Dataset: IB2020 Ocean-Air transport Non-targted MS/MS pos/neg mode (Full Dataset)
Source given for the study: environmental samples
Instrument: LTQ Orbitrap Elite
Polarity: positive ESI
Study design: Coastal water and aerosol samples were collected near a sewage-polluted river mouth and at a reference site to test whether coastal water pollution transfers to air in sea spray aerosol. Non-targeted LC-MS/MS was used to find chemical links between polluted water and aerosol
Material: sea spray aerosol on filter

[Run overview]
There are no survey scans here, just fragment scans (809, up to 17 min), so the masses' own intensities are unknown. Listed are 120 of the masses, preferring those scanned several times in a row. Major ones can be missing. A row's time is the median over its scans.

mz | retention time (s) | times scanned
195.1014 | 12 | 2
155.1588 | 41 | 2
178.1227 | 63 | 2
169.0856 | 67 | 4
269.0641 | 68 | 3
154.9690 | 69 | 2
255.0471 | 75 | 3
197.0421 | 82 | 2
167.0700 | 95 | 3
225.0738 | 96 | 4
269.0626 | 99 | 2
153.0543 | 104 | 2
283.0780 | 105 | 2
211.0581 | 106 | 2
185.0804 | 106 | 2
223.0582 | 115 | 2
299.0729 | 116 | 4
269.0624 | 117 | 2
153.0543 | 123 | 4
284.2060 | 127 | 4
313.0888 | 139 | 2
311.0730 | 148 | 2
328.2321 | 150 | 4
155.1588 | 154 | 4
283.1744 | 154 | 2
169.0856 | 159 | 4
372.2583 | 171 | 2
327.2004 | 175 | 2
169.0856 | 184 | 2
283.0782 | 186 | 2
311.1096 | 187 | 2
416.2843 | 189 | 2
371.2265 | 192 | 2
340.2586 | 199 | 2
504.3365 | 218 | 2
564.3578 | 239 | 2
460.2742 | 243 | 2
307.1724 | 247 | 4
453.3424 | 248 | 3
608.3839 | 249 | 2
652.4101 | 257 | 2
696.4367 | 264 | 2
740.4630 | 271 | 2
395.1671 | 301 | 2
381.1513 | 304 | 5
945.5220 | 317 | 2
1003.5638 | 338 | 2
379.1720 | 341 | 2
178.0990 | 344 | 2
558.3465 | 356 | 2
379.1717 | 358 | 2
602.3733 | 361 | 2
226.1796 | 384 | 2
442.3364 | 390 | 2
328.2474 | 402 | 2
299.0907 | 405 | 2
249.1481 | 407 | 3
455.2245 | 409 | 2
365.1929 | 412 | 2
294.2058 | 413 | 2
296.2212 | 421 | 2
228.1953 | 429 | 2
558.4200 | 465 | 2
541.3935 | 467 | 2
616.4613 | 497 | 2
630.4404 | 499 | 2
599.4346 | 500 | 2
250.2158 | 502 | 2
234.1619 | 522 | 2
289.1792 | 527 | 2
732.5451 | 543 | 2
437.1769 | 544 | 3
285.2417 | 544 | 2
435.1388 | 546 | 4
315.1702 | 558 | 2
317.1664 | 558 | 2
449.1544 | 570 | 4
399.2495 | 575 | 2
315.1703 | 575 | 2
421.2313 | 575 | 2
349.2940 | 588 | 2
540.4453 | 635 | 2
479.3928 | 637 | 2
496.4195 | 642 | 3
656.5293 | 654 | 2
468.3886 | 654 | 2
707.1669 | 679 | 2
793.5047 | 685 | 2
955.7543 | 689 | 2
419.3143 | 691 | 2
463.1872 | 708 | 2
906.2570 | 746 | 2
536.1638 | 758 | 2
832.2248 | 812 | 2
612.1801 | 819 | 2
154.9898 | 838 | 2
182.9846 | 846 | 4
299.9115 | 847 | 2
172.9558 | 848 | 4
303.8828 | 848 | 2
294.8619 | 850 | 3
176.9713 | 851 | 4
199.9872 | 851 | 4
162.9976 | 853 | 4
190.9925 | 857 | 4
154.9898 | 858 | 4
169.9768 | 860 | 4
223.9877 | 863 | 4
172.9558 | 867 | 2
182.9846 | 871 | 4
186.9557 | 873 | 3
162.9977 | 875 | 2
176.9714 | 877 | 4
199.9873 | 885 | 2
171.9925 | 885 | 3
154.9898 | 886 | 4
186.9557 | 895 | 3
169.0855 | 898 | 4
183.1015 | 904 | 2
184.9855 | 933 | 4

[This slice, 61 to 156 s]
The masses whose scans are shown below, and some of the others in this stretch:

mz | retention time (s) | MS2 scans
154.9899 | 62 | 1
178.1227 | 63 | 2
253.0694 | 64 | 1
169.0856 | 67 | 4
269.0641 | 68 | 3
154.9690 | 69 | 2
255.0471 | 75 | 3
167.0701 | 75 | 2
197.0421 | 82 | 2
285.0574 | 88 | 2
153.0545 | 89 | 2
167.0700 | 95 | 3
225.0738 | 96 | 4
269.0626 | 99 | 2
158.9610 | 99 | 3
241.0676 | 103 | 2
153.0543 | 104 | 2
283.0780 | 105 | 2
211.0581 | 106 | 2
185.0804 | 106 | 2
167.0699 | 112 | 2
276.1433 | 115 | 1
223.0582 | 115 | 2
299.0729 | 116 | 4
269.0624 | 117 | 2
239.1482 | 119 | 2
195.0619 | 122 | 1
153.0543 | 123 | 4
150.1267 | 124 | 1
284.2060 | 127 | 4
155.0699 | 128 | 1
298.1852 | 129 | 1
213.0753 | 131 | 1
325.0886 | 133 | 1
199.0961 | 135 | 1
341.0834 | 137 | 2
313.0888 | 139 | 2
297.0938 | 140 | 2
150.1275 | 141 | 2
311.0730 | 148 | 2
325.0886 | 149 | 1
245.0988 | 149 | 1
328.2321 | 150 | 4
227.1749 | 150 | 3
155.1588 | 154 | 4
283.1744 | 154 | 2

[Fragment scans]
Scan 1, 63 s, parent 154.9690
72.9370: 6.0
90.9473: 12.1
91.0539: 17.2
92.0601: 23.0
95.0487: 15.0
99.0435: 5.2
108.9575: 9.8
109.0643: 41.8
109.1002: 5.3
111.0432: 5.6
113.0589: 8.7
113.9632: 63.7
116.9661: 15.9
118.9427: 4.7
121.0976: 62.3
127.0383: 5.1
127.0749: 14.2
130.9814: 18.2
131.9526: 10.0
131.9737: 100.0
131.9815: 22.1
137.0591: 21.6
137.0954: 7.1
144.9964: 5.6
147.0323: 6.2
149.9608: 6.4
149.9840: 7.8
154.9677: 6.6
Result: Likely inorganic or metal-containing ion. Confidence 0.80.

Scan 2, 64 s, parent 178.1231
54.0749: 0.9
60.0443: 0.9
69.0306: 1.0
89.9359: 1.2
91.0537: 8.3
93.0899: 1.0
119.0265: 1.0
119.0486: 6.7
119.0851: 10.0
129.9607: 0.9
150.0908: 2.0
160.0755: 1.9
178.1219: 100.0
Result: Ion C11H16NO+, likely [M+H]+ of C11H15NO; structure open. Confidence 0.74.
Candidates for C11H15NO [M+H]+, with the chance of each: CC(=O)NC(C)Cc1ccccc1, p=0.10; Mephedrone, CNC(C)C(=O)c1ccc(C)cc1, p=0.04; other, p=0.86
Peak assignments: 60.0443 C2H6NO+ (C9H10 lost); 91.0537 C7H7+ (C4H9NO lost); 119.0486 C8H7O+ (C3H9N lost); 119.0851 C9H11+ (C2H5NO lost); 150.0908 C9H12NO+ (C2H4 lost); 178.1219 C11H16NO+ (precursor)

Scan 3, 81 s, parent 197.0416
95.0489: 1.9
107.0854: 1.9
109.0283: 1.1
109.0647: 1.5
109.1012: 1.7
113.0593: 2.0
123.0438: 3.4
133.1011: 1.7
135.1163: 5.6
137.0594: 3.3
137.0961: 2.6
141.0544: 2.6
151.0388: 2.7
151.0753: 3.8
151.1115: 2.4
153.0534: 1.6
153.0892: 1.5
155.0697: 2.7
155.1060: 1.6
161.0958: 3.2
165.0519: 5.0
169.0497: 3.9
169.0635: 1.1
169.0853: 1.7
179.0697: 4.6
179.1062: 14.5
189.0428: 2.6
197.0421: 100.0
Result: Small ions: 141.0544 C7H9O3+, 113.0593 C6H9O2+, 95.0489 C6H7O+.

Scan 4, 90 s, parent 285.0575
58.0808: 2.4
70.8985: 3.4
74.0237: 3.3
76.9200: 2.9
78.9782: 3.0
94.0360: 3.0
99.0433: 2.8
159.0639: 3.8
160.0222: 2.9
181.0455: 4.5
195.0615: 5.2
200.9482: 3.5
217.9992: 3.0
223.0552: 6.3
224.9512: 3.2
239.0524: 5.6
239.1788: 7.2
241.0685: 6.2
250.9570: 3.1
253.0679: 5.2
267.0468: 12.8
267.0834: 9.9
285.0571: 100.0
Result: Tentative composition C10H14NaO8+.

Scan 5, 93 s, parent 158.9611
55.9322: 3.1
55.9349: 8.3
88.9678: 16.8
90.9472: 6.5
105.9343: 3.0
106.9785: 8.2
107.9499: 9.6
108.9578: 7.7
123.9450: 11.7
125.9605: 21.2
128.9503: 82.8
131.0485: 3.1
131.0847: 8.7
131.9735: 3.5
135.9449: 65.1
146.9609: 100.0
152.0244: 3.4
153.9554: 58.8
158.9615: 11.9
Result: Likely inorganic or metal-containing ion. Confidence 0.80.

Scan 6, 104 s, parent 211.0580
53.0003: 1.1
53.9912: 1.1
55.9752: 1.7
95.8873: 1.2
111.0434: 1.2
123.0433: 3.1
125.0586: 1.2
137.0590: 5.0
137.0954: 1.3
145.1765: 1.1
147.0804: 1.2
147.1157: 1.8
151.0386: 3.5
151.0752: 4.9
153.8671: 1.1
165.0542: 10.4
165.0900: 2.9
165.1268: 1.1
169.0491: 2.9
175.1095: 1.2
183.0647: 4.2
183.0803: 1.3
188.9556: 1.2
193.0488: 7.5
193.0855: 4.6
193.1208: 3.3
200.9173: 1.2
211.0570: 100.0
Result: Tentative composition C8H12NaO5+. Possibly formed in the source.

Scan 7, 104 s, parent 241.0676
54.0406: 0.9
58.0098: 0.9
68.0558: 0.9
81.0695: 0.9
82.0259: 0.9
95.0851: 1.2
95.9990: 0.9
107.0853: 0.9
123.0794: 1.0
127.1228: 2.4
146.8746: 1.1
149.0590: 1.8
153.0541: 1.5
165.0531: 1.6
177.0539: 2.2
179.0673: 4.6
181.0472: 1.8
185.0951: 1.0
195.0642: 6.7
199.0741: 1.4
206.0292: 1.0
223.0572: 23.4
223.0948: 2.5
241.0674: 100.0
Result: Ion C9H14NaO6+, likely [M+Na]+ of C9H14O6; structure open. Confidence 0.90.
Peak assignments: 81.0695 C6H9+ (C3H5NaO6 lost); 95.0851 C7H11+ (C2H3NaO6 lost); 123.0794 C8H11O+ (CH3NaO5 lost); 149.0590 C9H9O2+; 153.0541 C8H9O3+; 165.0531 C9H9O3+; 179.0673 C8H12NaO3+ (CH2O3 lost); 181.0472 C7H10NaO4+ (C2H4O2 lost); 223.0572 C9H12NaO5+ (H2O lost); 241.0674 C9H14NaO6+ (precursor)

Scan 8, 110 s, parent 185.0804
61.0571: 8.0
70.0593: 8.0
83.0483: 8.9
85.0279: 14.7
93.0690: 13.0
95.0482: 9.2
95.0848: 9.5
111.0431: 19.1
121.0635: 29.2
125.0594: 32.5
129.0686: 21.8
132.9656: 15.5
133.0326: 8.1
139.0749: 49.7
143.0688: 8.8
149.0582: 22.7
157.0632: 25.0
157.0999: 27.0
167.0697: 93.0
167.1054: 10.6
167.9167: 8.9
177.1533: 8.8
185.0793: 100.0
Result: Ion C9H13O4+, likely [M+H]+ of C9H12O4; structure open. This scan alone may not settle the call. Confidence 0.80.
Peak assignments: 83.0483 C5H7O+ (C4H6O3 lost); 85.0279 C4H5O2+ (C5H8O2 lost); 93.0690 C7H9+ (C2H4O4 lost); 95.0482 C6H7O+ (C3H6O3 lost); 95.0848 C7H11+ (C2H2O4 lost); 111.0431 C6H7O2+ (C3H6O2 lost); 121.0635 C8H9O+ (CH2O2 + H2O lost); 125.0594 C7H9O2+ (C2H4O2 lost); 139.0749 C8H11O2+ (CH2O2 lost); 143.0688 C7H11O3+ (C2H2O lost); 149.0582 C9H9O2+ (2 H2O lost); 167.0697 C9H11O3+ (H2O lost); 185.0793 C9H13O4+ (precursor)

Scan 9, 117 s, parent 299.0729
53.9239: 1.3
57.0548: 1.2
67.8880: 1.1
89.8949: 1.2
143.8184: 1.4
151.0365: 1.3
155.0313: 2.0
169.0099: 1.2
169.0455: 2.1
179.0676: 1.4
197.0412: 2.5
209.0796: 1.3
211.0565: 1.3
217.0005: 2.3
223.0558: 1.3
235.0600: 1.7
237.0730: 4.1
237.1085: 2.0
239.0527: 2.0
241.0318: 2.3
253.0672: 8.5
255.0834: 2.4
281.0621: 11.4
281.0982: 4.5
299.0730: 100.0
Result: Ion C11H16NaO8+, likely [M+Na]+ of C11H16O8; structure open. Confidence 0.95.
Peak assignments: 151.0365 C6H8NaO3+ (C5H8O5 lost); 155.0313 C5H8NaO4+ (C6H8O4 lost); 169.0099 C5H6NaO5+ (C6H10O3 lost); 169.0455 C6H10NaO4+ (C5H6O4 lost); 179.0676 C8H12NaO3+ (C3H4O5 lost); 197.0412 C7H10NaO5+ (C4H6O3 lost); 211.0565 C8H12NaO5+ (C3H4O3 lost); 223.0558 C9H12NaO5+ (C2H4O3 lost); 237.0730 C10H14NaO5+ (CH2O3 lost); 241.0318 C8H10NaO7+ (C3H6O lost); 253.0672 C10H14NaO6+ (CH2O2 lost); 255.0834 C10H16NaO6+ (CO2 lost); 281.0621 C11H14NaO7+ (H2O lost); 299.0730 C11H16NaO8+ (precursor)

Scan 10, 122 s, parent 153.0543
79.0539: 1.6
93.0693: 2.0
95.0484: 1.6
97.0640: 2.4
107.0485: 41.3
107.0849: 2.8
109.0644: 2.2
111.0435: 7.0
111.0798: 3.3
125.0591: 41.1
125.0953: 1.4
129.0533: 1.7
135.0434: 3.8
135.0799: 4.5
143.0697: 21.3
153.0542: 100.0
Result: Composition C8H9O3+; not identified further. Confidence 1.00.
Peak assignments: 97.0640 C6H9O+ (C2O2 lost); 107.0485 C7H7O+ (CH2O2 lost); 109.0644 C7H9O+ (CO2 lost); 111.0435 C6H7O2+ (C2H2O lost); 125.0591 C7H9O2+ (CO lost); 135.0434 C8H7O2+ (H2O lost); 153.0542 C8H9O3+ (precursor)

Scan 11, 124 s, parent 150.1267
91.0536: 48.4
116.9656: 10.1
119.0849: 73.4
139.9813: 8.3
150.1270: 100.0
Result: Composition C10H16N+; not identified further. Confidence 1.00.
Peak assignments: 91.0536 C7H7+ (C3H9N lost); 119.0849 C9H11+ (CH5N lost); 150.1270 C10H16N+ (precursor)

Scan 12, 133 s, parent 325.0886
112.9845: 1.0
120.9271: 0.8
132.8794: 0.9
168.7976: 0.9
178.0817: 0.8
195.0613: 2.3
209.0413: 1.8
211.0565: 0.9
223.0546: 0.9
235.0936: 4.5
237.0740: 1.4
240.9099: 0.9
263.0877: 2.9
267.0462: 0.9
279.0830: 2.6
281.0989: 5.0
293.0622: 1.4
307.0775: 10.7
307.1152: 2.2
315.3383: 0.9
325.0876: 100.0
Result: Ion C13H18NaO8+, likely [M+Na]+ of C13H18O8; structure open. Confidence 0.98.
Peak assignments: 112.9845 C2H2NaO4+; 195.0613 C8H12NaO4+ (C5H6O4 lost); 209.0413 C8H10NaO5+ (C5H8O3 lost); 211.0565 C8H12NaO5+ (C5H6O3 lost); 235.0936 C11H16NaO4+ (C2H2O4 lost); 237.0740 C12H13O5+; 263.0877 C12H16NaO5+ (CH2O3 lost); 267.0462 C10H12NaO7+ (C3H6O lost); 279.0830 C12H16NaO6+ (CH2O2 lost); 281.0989 C12H18NaO6+ (CO2 lost); 293.0622 C12H14NaO7+ (CH4O lost); 307.0775 C13H16NaO7+ (H2O lost); 325.0876 C13H18NaO8+ (precursor)

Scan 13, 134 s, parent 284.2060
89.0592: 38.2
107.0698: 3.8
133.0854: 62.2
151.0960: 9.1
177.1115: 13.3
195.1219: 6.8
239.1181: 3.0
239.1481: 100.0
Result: Ion C12H30NO6+, likely [M+NH4]+ of C12H26O6; structure open. Confidence 0.92.
Candidates for C12H26O6 [M+NH4]+, with the chance of each: 3,6,9,12,15-Pentaoxaheptadecan-1-ol, CCOCCOCCOCCOCCOCCO, p=0.52; other, p=0.48
Peak assignments: 89.0592 C4H9O2+; 133.0854 C6H13O3+; 151.0960 C6H15O4+ (C6H15NO2 lost); 195.1219 C8H19O5+ (C4H11NO lost); 239.1481 C10H23O6+ (C2H7N lost)

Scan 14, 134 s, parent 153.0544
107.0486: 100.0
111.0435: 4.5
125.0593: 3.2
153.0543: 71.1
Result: Composition C8H9O3+; not identified further. Confidence 1.00.
Peak assignments: 107.0486 C7H7O+ (CH2O2 lost); 111.0435 C6H7O2+ (C2H2O lost); 153.0543 C8H9O3+ (precursor)

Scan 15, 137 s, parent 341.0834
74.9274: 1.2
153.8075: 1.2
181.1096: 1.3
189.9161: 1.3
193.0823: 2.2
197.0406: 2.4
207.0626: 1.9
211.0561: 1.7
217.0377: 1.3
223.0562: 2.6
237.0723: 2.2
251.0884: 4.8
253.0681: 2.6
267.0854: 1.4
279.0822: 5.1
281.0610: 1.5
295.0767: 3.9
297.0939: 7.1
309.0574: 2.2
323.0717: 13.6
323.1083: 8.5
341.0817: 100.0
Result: Ion C13H18NaO9+, likely [M+Na]+ of C13H18O9; structure open. Confidence 0.94.
Peak assignments: 193.0823 C9H14NaO3+ (C4H4O6 lost); 197.0406 C7H10NaO5+ (C6H8O4 lost); 207.0626 C9H12NaO4+ (C4H6O5 lost); 211.0561 C8H12NaO5+ (C5H6O4 lost); 223.0562 C9H12NaO5+ (C4H6O4 lost); 237.0723 C10H14NaO5+ (C3H4O4 lost); 251.0884 C11H16NaO5+ (C2H2O4 lost); 253.0681 C10H14NaO6+ (C3H4O3 lost); 267.0854 C13H15O6+; 279.0822 C12H16NaO6+ (CH2O3 lost); 281.0610 C11H14NaO7+ (C2H4O2 lost); 295.0767 C12H16NaO7+ (CH2O2 lost); 297.0939 C12H18NaO7+ (CO2 lost); 309.0574 C12H14NaO8+ (CH4O lost); 323.0717 C13H16NaO8+ (H2O lost); 341.0817 C13H18NaO9+ (precursor)

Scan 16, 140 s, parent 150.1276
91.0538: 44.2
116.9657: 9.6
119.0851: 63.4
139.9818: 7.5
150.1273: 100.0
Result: Composition C10H16N+; not identified further. Confidence 1.00.
Peak assignments: 91.0538 C7H7+ (C3H9N lost); 119.0851 C9H11+ (CH5N lost); 150.1273 C10H16N+ (precursor)

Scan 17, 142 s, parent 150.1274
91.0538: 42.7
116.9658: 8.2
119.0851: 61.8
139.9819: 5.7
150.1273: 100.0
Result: Composition C10H16N+; not identified further. Confidence 1.00. Likely class: Benzene and substituted derivatives.
Peak assignments: 91.0538 C7H7+ (C3H9N lost); 119.0851 C9H11+ (CH5N lost); 150.1273 C10H16N+ (precursor)

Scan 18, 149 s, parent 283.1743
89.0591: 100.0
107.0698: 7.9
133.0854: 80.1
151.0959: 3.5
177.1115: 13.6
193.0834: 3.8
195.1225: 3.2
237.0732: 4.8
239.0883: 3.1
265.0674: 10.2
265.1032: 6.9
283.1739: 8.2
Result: [M+H]+ of Hexaethylene glycol (C12H26O7); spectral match. OCCOCCOCCOCCOCCOCCO.
Peak assignments: 89.0591 C4H9O2+ (C8H18O5 lost); 133.0854 C6H13O3+ (C6H14O4 lost); 151.0959 C6H15O4+ (C6H12O3 lost); 177.1115 C8H17O4+ (C4H10O3 lost); 195.1225 C8H19O5+ (C4H8O2 lost); 283.1739 C12H27O7+ (precursor)

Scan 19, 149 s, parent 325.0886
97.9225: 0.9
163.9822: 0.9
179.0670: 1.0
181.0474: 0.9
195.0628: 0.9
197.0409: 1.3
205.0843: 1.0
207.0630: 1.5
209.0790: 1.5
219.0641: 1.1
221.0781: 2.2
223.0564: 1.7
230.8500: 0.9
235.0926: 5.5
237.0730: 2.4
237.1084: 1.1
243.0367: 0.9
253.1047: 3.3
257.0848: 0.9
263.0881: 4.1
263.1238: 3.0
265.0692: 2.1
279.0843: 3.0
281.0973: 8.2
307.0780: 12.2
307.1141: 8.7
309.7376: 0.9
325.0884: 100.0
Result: Ion C13H18NaO8+, likely [M+Na]+ of C13H18O8; structure open. Confidence 0.90.
Peak assignments: 179.0670 C8H12NaO3+ (C5H6O5 lost); 195.0628 C8H12NaO4+ (C5H6O4 lost); 197.0409 C7H10NaO5+ (C6H8O3 lost); 205.0843 C12H13O3+; 209.0790 C11H13O4+ (C2H5NaO4 lost); 219.0641 C12H11O4+; 221.0781 C10H14NaO4+ (C3H4O4 lost); 223.0564 C9H12NaO5+ (C4H6O3 lost); 235.0926 C11H16NaO4+ (C2H2O4 lost); 237.0730 C10H14NaO5+ (C3H4O3 lost); 237.1084 C11H18NaO4+ (C2O4 lost); 263.0881 C12H16NaO5+ (CH2O3 lost); 265.0692 C13H13O6+; 307.0780 C13H16NaO7+ (H2O lost); 325.0884 C13H18NaO8+ (precursor)

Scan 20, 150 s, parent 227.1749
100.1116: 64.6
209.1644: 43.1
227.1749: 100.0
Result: Composition C12H23N2O2+; not identified further. Confidence 1.00.
Peak assignments: 100.1116 C6H14N+ (C6H9NO2 lost); 209.1644 C12H21N2O+ (H2O lost); 227.1749 C12H23N2O2+ (precursor)

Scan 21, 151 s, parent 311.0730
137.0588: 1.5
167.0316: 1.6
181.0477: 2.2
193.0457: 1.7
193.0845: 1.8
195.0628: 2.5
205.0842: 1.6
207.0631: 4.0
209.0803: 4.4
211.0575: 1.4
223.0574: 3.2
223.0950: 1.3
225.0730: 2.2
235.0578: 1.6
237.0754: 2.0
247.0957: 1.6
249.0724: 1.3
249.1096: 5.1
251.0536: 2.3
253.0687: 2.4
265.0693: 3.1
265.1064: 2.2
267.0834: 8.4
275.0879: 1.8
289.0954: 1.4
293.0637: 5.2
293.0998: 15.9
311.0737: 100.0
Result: Tentative composition C12H16NaO8+. This scan alone may not settle the call.

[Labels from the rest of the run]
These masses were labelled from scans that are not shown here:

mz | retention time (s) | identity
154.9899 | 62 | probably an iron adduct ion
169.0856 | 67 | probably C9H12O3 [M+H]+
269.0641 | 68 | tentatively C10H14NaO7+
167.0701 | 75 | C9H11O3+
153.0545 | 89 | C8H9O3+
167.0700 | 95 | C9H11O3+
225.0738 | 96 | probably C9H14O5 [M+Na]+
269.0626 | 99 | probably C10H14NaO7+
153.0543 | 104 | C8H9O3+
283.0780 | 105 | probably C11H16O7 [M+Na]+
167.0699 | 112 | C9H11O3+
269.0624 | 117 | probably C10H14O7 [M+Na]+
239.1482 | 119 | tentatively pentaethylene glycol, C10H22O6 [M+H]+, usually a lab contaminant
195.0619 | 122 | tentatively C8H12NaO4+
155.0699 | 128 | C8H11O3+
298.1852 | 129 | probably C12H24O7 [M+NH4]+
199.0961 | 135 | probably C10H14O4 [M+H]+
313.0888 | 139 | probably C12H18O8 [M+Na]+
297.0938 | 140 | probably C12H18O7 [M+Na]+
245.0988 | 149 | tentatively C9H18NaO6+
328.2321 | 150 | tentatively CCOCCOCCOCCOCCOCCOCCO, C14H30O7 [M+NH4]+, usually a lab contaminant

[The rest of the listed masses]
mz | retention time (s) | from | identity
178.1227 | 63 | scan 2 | probably C11H15NO [M+H]+
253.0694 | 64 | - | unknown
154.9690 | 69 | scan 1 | probably an inorganic or metal-containing ion
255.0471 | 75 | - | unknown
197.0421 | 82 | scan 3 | unknown
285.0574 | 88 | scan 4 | tentatively C10H14NaO8+
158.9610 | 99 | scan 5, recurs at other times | probably an inorganic or metal-containing ion (perhaps background, or a peak's tail)
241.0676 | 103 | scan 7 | probably C9H14O6 [M+Na]+
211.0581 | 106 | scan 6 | tentatively C8H12NaO5+
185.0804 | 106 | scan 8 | probably C9H12O4 [M+H]+
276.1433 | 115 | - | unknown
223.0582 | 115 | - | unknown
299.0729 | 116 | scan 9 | probably C11H16O8 [M+Na]+
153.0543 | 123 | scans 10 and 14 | C8H9O3+
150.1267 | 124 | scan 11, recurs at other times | C10H16N+ (perhaps background, or a peak's tail)
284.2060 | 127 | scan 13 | probably C12H26O6 [M+NH4]+, in a PEG-type series, so probably a contaminant
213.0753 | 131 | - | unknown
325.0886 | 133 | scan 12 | probably C13H18O8 [M+Na]+
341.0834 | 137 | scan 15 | probably C13H18O9 [M+Na]+
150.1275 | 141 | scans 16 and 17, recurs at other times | C10H16N+ (perhaps background, or a peak's tail)
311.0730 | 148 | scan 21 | tentatively C12H16NaO8+
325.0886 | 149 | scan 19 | probably C13H18O8 [M+Na]+
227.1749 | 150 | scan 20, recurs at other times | C12H23N2O2+ (perhaps background, or a peak's tail)
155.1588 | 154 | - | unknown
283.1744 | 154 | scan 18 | putatively Hexaethylene glycol, C12H26O7 [M+H]+, usually a lab contaminant